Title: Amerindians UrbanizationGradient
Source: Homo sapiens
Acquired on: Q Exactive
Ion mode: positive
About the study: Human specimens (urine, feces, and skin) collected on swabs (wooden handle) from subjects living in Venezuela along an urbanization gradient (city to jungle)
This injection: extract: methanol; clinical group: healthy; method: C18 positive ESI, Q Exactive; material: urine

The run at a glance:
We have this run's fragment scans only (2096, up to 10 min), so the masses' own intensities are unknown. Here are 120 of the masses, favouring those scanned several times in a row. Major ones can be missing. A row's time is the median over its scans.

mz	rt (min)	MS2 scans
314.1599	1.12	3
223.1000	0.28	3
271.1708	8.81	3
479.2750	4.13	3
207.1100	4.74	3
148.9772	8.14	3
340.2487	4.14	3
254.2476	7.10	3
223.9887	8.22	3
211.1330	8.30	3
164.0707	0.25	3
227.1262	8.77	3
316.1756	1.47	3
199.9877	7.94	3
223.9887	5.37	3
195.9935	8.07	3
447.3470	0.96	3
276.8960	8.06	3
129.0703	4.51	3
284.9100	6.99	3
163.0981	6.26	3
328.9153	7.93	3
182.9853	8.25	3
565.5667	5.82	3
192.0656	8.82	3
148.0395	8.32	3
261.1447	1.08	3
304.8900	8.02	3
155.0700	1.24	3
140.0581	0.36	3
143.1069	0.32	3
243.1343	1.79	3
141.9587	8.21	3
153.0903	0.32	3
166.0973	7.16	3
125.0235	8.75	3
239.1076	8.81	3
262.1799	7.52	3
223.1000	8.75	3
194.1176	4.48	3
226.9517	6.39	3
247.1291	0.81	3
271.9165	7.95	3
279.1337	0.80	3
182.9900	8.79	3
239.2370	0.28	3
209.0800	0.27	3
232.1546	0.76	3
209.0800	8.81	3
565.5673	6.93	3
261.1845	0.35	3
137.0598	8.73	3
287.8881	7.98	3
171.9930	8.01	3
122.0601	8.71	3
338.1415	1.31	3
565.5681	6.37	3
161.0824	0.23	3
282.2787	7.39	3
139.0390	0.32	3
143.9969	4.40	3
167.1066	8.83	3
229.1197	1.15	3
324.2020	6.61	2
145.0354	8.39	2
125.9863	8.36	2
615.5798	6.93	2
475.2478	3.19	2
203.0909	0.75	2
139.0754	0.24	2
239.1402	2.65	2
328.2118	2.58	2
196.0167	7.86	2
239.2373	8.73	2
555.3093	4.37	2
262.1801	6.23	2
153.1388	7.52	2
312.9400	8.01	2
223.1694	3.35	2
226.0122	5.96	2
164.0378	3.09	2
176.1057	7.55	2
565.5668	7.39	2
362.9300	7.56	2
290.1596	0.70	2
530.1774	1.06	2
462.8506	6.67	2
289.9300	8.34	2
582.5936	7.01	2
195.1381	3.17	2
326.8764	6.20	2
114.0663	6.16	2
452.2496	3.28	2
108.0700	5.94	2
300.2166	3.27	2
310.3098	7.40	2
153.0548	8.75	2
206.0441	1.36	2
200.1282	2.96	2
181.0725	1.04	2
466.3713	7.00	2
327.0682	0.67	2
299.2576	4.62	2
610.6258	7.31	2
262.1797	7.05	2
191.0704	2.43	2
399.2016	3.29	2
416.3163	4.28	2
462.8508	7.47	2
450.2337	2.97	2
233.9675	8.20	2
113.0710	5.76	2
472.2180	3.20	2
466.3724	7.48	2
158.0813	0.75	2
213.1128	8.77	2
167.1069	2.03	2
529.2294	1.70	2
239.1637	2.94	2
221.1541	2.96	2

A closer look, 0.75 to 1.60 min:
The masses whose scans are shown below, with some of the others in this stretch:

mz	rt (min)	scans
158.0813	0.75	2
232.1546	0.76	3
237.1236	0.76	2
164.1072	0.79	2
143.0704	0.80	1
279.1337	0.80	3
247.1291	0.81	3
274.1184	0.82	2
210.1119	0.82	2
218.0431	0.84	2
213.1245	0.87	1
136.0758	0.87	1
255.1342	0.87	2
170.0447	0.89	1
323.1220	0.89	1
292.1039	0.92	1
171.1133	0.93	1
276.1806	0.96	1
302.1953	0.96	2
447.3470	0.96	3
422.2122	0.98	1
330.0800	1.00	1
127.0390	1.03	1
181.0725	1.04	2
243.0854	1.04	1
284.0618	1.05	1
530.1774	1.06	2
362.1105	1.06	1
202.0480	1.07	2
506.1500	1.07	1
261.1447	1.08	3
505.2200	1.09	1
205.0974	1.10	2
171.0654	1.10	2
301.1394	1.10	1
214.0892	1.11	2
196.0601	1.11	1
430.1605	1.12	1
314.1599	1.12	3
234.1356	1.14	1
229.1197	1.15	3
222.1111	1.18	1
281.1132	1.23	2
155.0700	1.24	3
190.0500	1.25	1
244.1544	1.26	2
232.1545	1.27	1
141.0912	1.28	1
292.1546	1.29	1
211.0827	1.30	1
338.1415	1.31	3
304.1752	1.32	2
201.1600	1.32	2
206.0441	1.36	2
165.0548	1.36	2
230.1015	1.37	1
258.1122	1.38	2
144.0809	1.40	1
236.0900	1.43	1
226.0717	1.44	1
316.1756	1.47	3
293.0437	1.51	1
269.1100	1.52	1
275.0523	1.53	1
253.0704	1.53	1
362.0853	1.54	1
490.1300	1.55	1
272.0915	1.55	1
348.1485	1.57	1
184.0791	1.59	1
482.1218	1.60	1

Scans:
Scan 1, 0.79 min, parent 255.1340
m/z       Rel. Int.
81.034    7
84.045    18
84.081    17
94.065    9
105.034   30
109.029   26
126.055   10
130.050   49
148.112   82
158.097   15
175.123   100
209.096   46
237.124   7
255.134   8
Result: C12H19N2O4+; most likely C12H18N2O4 as [M+H]+. No structure assigned. Likely class: Carboxylic acids and derivatives.
Peak formulas, by exact mass:
81.034: C5H5O+
84.045: C4H6NO+
84.081: C5H10N+
94.065: C6H8N+
105.034: C7H5O+
109.029: C6H5O2+
126.055: C6H8NO2+
130.050: C5H8NO3+
148.112: C10H14N+
158.097: C11H12N+
175.123: C11H15N2+ (loss of CH4O4)
237.124: C12H17N2O3+ (loss of H2O)
255.134: C12H19N2O4+ (precursor)
Chance of each structure for C12H18N2O4 [M+H]+:
pyrraline, NC(CCCCn1c(C=O)ccc1CO)C(=O)O 0.20
CCC=CC=CC(=O)NC(CCC(N)=O)C(=O)O (in silico) 0.03
other 0.77

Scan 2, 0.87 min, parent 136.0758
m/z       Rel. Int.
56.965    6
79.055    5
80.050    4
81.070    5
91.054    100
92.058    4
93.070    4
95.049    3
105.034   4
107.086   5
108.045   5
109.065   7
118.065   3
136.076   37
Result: Composition C8H10NO+; not identified further.
Peak formulas, by exact mass:
79.055: C6H7+ (loss of C2H3NO)
81.070: C6H9+ (loss of C2HNO)
91.054: C7H7+ (loss of CH3NO)
108.045: C6H6NO+ (loss of C2H4)
109.065: C7H9O+ (loss of HCN)
136.076: C8H10NO+ (precursor)

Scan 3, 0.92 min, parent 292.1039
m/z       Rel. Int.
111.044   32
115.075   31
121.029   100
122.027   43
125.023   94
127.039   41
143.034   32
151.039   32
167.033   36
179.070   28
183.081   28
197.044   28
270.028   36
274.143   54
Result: Small ions: 127.039 C6H7O3+, 115.075 C6H11O2+. Formula: undetermined. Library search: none.

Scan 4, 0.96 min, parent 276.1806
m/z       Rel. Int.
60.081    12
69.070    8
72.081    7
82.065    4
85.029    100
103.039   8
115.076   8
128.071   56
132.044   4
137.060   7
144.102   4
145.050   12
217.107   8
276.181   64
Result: Lipid: CAR 6:0;O (C13H25NO5, [M+H]+).
Peak formulas, by exact mass:
60.081: C3H10N+
69.070: C5H9+
72.081: C4H10N+
82.065: C5H8N+
85.029: C4H5O2+
103.039: C4H7O3+
115.076: C6H11O2+
128.071: C6H10NO2+
132.044: C8H6NO+
137.060: C8H9O2+
145.050: C6H9O4+
217.107: C10H17O5+ (loss of C3H9N)
276.181: C13H26NO5+ (precursor)

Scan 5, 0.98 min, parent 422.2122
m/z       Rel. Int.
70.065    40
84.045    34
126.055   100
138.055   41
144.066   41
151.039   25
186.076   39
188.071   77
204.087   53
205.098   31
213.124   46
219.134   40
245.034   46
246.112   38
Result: C17H32N3O9+; most likely C17H31N3O9 as [M+H]+. No structure assigned.
Peak formulas, by exact mass:
70.065: C4H8N+
84.045: C4H6NO+
126.055: C6H8NO2+
138.055: C7H8NO2+
144.066: C6H10NO3+
151.039: C8H7O3+
186.076: C8H12NO4+
188.071: C11H10NO2+
204.087: C8H14NO5+
205.098: C11H13N2O2+
213.124: C10H17N2O3+
219.134: C9H19N2O4+
246.112: C14H16NO3+
Chance of each structure for C17H31N3O9 [M+H]+:
CC(=O)NC1C(OCC(N)C(=O)NC(CC(C)C)C(=O)O)OC(CO)C(O)C1O (in silico) 0.06
CCC(C)C(NC(=O)C(N)COC1OC(CO)C(O)C(O)C1NC(C)=O)C(=O)O (in silico) 0.04
other 0.90

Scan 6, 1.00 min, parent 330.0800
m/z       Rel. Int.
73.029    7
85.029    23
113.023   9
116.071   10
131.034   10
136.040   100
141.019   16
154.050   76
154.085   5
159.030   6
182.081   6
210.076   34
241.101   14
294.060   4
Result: C13H16NO9+; most likely C13H15NO9 as [M+H]+. No structure assigned. Likely class: Organooxygen compounds.
Peak formulas, by exact mass:
73.029: C3H5O2+
85.029: C4H5O2+
113.023: C5H5O3+
116.071: C5H10NO2+
131.034: C5H7O4+
136.040: C7H6NO2+
141.019: C6H5O4+
154.050: C7H8NO3+
154.085: C8H12NO2+
159.030: C6H7O5+
182.081: C9H12NO3+
210.076: C10H12NO4+
294.060: C13H12NO7+ (loss of 2 H2O)

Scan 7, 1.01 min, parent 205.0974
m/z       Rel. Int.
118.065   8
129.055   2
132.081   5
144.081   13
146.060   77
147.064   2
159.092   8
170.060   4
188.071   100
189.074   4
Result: Level 2: Tryptophan | C11H12N2O2 | [M+H]+ | NC(Cc1c[nH]c2ccccc12)C(=O)O The spectrum does not separate it from O=C(O)CNCc1c[nH]c2ccccc12. (Organoheterocyclic compounds > Indoles and derivatives).
Peak formulas, by exact mass:
118.065: C8H8N+ (loss of C3H5NO2)
132.081: C9H10N+ (loss of C2H3NO2)
144.081: C10H10N+ (loss of CH3NO2)
146.060: C9H8NO+ (loss of C2H5NO)
159.092: C10H11N2+ (loss of CH2O2)
170.060: C11H8NO+ (loss of H2O + NH3)
188.071: C11H10NO2+ (loss of NH3)

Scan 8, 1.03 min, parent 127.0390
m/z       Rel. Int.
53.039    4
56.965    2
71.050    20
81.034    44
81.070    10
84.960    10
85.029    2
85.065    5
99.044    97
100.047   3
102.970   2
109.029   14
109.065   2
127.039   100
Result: Composition C6H7O3+; not identified further.
Peak formulas, by exact mass:
53.039: C4H5+ (loss of C2H2O3)
71.050: C4H7O+ (loss of C2O2)
81.034: C5H5O+ (loss of CH2O2)
99.044: C5H7O2+ (loss of CO)
109.029: C6H5O2+ (loss of H2O)
127.039: C6H7O3+ (precursor)

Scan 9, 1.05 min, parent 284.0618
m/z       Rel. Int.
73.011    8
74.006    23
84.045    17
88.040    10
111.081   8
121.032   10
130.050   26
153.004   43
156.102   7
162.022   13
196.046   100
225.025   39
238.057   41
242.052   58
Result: C9H18NO5S2+; most likely C9H17NO5S2 as [M+H]+. No structure assigned.
Peak formulas, by exact mass:
73.011: C3H5S+
74.006: C2H4NS+
84.045: C4H6NO+
88.040: C3H6NO2+
111.081: C7H11O+
121.032: C4H9O2S+
130.050: C5H8NO3+
153.004: C4H9O2S2+
156.102: C8H14NO2+
162.022: C5H8NO3S+
196.046: C6H14NO2S2+ (loss of C3H4O3)
225.025: C7H13O4S2+ (loss of C2H5NO)
238.057: C8H16NO3S2+ (loss of CH2O2)
242.052: C7H16NO4S2+ (loss of C2H2O)
Chance of each structure for C9H17NO5S2 [M+H]+:
CC(=O)NC(CSCCCS(C)(=O)=O)C(=O)O (in silico) 0.13
2-acetamido-3-(2-ethylsulfonylethylsulfanyl)propanoic acid, CCS(=O)(=O)CCSCC(NC(C)=O)C(=O)O 0.06
other 0.81

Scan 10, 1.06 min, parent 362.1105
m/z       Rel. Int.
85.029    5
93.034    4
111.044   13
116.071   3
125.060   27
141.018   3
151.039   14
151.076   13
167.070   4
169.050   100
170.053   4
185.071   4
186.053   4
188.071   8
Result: C14H20NO10+; most likely C14H16O10 as [M+NH4]+. No structure assigned.
Peak formulas, by exact mass:
85.029: C4H5O2+
111.044: C6H7O2+
125.060: C7H9O2+
151.039: C8H7O3+
151.076: C9H11O2+
169.050: C8H9O4+
188.071: C11H10NO2+
Chance of each structure for C14H16O10 [M+NH4]+:
Vanillic acid 4-O-glucuronide, COc1cc(C(=O)O)ccc1OC1OC(C(=O)O)C(O)C(O)C1O 0.09
Vanillic acid glucuronide, COc1cc(C(=O)OC2OC(C(=O)O)C(O)C(O)C2O)ccc1O 0.08
Isovanillic acid glucuronide, COc1ccc(C(=O)OC2OC(C(=O)O)C(O)C(O)C2O)cc1O 0.03
other 0.80

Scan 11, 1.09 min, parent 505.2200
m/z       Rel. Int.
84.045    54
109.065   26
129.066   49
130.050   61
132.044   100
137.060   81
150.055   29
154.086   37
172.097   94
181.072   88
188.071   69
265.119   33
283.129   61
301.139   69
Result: Small ions: 130.050 C5H8NO3+, 129.066 C5H9N2O2+, 109.065 C7H9O+, 84.045 C4H6NO+. Possible markers: 84.045 (glutamate or glutamine fragment). Formula: undetermined. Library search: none.

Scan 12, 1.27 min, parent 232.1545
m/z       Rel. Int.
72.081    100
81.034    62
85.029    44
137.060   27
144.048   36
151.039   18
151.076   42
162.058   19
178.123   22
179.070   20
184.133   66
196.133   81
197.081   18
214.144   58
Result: Composition C11H22NO4+; not identified further.
Peak formulas, by exact mass:
72.081: C4H10N+
81.034: C5H5O+
85.029: C4H5O2+
137.060: C8H9O2+
151.076: C9H11O2+
178.123: C11H16NO+ (loss of 3 H2O)
184.133: C10H18NO2+ (loss of CH4O2)
196.133: C11H18NO2+ (loss of 2 H2O)
214.144: C11H20NO3+ (loss of H2O)

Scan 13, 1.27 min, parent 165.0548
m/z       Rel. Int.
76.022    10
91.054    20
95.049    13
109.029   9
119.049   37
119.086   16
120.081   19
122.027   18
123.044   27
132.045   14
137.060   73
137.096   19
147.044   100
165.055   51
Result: The ion is best explained as C9H9O3+.
Peak formulas, by exact mass:
91.054: C7H7+ (loss of C2H2O3)
95.049: C6H7O+ (loss of C3H2O2)
109.029: C6H5O2+ (loss of C3H4O)
119.049: C8H7O+ (loss of CH2O2)
123.044: C7H7O2+ (loss of C2H2O)
137.060: C8H9O2+ (loss of CO)
147.044: C9H7O2+ (loss of H2O)
165.055: C9H9O3+ (precursor)

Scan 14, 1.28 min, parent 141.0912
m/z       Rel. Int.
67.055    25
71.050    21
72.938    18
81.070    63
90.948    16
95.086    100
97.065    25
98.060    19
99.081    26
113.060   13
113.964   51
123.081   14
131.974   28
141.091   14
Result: Composition C8H13O2+; not identified further.
Peak formulas, by exact mass:
67.055: C5H7+ (loss of C3H6O2)
71.050: C4H7O+ (loss of C4H6O)
81.070: C6H9+ (loss of C2H4O2)
95.086: C7H11+ (loss of CH2O2)
97.065: C6H9O+ (loss of C2H4O)
99.081: C6H11O+ (loss of C2H2O)
113.060: C6H9O2+ (loss of C2H4)
123.081: C8H11O+ (loss of H2O)
141.091: C8H13O2+ (precursor)

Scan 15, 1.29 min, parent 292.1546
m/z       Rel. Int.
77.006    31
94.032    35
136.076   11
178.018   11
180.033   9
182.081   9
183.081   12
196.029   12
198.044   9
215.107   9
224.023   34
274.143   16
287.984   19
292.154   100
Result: Tentative composition C16H22NO4+.

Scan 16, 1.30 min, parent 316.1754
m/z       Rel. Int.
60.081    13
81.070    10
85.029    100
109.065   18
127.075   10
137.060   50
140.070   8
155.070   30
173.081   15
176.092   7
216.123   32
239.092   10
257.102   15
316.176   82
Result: Level 3: CAR 8:2;O2 | C15H25NO6 | [M+H]+.
Peak formulas, by exact mass:
60.081: C3H10N+
81.070: C6H9+
85.029: C4H5O2+
109.065: C7H9O+
127.075: C7H11O2+
137.060: C8H9O2+
140.070: C7H10NO2+
155.070: C8H11O3+
173.081: C8H13O4+
176.092: C7H14NO4+
216.123: C10H18NO4+
239.092: C12H15O5+
257.102: C12H17O6+ (loss of C3H9N)
316.176: C15H26NO6+ (precursor)

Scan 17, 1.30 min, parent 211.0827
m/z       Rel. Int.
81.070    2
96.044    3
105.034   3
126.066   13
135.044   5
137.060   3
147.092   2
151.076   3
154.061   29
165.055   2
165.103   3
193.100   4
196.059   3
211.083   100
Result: C8H11N4O3+; most likely C8H10N4O3 as [M+H]+. No structure assigned.
Peak formulas, by exact mass:
81.070: C6H9+
96.044: C5H6NO+
126.066: C5H8N3O+ (loss of C3H3NO2)
154.061: C6H8N3O2+ (loss of C2H3NO)
196.059: C7H8N4O3+•
211.083: C8H11N4O3+ (precursor)
Chance of each structure for C8H10N4O3 [M+H]+:
1,3,7-trimethyluric acid, Cn1c(=O)c2c(nc(O)n2C)n(C)c1=O 0.10
1,7,9-trimethyl-3H-purine-2,6,8-trione, Cn1c(=O)[nH]c2c(c1=O)n(C)c(=O)n2C 0.06
1,3,9-trimethyluric acid, Cn1c(=O)c2[nH]c(=O)n(C)c2n(C)c1=O 0.05
other 0.79

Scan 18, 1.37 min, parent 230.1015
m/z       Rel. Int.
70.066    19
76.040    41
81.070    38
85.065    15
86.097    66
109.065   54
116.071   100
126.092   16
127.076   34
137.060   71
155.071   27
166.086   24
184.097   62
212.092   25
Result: C10H16NO5+; most likely C10H15NO5 as [M+H]+. No structure assigned.
Peak formulas, by exact mass:
70.066: C4H8N+
76.040: C2H6NO2+
81.070: C6H9+
85.065: C5H9O+
86.097: C5H12N+
109.065: C7H9O+
116.071: C5H10NO2+
126.092: C7H12NO+
127.076: C7H11O2+
137.060: C8H9O2+ (loss of C2H7NO3)
155.071: C8H11O3+ (loss of C2H5NO2)
166.086: C9H12NO2+ (loss of CH2O2 + H2O)
184.097: C9H14NO3+ (loss of CH2O2)
212.092: C10H14NO4+ (loss of H2O)

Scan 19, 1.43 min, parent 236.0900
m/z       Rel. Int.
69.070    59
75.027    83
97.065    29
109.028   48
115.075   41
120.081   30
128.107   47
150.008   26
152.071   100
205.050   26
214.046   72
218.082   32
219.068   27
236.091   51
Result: Composition C12H14NO4+; not identified further.
Peak formulas, by exact mass:
69.070: C5H9+
97.065: C6H9O+
109.028: C6H5O2+
115.075: C6H11O2+
120.081: C8H10N+
152.071: C8H10NO2+ (loss of C4H4O2)
205.050: C11H9O4+ (loss of CH5N)
218.082: C12H12NO3+ (loss of H2O)
236.091: C12H14NO4+ (precursor)

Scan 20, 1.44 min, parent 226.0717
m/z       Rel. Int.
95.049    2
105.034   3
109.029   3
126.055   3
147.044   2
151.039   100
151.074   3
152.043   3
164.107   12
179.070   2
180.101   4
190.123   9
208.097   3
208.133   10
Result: Composition C10H12NO5+; not identified further.
Peak formulas, by exact mass:
151.039: C8H7O3+ (loss of C2H5NO2)

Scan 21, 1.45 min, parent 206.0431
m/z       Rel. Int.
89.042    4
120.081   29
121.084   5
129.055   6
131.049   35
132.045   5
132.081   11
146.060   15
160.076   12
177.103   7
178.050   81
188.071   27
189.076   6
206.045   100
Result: Formula: undetermined. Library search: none.

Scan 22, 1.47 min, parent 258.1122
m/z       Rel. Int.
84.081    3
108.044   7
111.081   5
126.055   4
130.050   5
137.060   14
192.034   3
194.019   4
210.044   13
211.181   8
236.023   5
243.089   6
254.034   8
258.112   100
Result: Tentative composition C15H16NO3+.

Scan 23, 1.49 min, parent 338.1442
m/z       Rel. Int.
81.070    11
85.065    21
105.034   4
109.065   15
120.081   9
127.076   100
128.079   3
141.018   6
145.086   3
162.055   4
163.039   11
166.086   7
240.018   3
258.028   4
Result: C13H24NO9+; most likely C13H20O9 as [M+NH4]+. No structure assigned.
Peak formulas, by exact mass:
81.070: C6H9+
85.065: C5H9O+
109.065: C7H9O+
127.076: C7H11O2+
141.018: C6H5O4+
163.039: C9H7O3+
166.086: C9H12NO2+

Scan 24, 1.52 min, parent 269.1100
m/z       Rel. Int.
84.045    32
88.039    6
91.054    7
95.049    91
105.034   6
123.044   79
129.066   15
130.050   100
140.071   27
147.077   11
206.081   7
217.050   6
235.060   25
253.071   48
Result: Small ions: 147.077 C5H11N2O3+, 130.050 C5H8NO3+, 129.066 C5H9N2O2+, 95.049 C6H7O+, 91.054 C7H7+, 88.039 C3H6NO2+, 84.045 C4H6NO+. Possible markers: 84.045 (glutamate or glutamine fragment). Formula: undetermined. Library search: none.

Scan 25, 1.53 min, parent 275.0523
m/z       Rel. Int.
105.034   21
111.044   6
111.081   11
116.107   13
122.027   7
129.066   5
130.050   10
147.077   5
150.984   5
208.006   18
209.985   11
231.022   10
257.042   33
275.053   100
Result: Composition C12H12NaO6+; not identified further. This ion alone may not settle the call.

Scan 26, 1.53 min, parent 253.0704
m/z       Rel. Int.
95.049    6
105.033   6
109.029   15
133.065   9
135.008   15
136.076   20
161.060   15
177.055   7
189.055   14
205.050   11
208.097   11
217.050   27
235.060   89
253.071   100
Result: Composition C12H13O6+; not identified further.
Peak formulas, by exact mass:
95.049: C6H7O+
105.033: C7H5O+
109.029: C6H5O2+
133.065: C9H9O+
161.060: C10H9O2+ (loss of C2H4O4)
177.055: C10H9O3+ (loss of C2H4O3)
189.055: C11H9O3+ (loss of CH2O2 + H2O)
205.050: C11H9O4+ (loss of CH4O2)
217.050: C12H9O4+ (loss of 2 H2O)
235.060: C12H11O5+ (loss of H2O)
253.071: C12H13O6+ (precursor)

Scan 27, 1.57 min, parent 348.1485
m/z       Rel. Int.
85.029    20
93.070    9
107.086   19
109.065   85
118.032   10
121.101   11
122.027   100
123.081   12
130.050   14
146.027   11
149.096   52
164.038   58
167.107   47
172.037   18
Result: Candidate ion formulas, none certain: C15H26NO6S+, score 0.56. If right, neutral C15H25NO6S, [M+H]+. Under C15H26NO6S+: peaks explained: 167.107 C10H15O2+, 164.038 C5H10NO3S+, 149.096 C10H13O+, 146.027 C5H8NO2S+, 130.050 C5H8NO3+, 123.081 C8H11O+, 122.027 C3H8NO2S+, 121.101 C9H13+, 118.032 C4H8NOS+, 109.065 C7H9O+, 107.086 C8H11+, 93.070 C7H9+, 85.029 C4H5O2+. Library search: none.

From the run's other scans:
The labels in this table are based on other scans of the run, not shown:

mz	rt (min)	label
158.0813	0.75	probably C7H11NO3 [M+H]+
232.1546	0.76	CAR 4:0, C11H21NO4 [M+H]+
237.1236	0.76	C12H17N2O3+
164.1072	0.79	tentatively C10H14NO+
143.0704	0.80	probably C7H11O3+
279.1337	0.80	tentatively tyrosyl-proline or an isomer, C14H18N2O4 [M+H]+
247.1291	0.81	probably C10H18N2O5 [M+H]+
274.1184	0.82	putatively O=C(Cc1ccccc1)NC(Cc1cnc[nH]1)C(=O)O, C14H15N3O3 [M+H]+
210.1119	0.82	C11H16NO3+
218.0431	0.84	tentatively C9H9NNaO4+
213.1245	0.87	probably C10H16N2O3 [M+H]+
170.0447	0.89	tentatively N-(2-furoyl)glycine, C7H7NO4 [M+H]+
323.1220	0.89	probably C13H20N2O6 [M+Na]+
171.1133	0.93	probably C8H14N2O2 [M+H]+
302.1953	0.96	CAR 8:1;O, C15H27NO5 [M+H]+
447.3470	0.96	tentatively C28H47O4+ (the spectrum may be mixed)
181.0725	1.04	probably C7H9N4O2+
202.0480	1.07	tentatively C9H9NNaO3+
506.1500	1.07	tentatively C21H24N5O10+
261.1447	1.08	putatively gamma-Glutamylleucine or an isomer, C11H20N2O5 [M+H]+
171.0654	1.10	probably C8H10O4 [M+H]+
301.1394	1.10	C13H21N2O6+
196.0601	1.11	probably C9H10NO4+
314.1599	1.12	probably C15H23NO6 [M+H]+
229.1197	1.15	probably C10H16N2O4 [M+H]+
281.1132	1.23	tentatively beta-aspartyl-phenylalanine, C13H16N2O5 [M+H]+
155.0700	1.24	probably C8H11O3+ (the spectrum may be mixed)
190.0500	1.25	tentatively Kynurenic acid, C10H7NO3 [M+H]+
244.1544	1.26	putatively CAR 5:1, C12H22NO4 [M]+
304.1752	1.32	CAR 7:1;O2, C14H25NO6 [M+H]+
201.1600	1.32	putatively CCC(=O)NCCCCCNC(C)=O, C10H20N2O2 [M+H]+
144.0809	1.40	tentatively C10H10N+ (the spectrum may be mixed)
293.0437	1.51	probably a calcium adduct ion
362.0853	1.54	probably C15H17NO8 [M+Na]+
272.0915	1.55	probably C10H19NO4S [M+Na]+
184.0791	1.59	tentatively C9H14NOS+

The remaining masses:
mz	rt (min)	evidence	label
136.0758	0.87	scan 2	C8H10NO+
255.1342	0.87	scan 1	probably C12H18N2O4 [M+H]+
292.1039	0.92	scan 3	unknown
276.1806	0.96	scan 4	CAR 6:0;O, C13H25NO5 [M+H]+
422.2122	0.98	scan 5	probably C17H31N3O9 [M+H]+
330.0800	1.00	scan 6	probably C13H15NO9 [M+H]+
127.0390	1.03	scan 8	C6H7O3+
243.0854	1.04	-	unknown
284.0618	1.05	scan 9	probably C9H17NO5S2 [M+H]+
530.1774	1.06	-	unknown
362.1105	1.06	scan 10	probably C14H16O10 [M+NH4]+
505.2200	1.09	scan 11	unknown
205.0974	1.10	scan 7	putatively Tryptophan or an isomer, C11H12N2O2 [M+H]+
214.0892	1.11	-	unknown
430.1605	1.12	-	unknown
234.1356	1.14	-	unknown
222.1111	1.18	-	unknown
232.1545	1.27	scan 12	C11H22NO4+
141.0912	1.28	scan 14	C8H13O2+
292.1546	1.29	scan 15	tentatively C16H22NO4+
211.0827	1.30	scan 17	probably C8H10N4O3 [M+H]+
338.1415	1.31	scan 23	probably C13H20O9 [M+NH4]+
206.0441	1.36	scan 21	unknown
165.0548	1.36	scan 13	C9H9O3+
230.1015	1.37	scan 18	probably C10H15NO5 [M+H]+
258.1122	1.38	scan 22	tentatively C15H16NO3+
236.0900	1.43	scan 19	C12H14NO4+
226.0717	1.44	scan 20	C10H12NO5+
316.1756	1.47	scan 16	CAR 8:2;O2, C15H25NO6 [M+H]+
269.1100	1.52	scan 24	unknown
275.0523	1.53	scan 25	probably C12H12NaO6+
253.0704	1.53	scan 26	C12H13O6+
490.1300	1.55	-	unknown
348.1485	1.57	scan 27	unknown
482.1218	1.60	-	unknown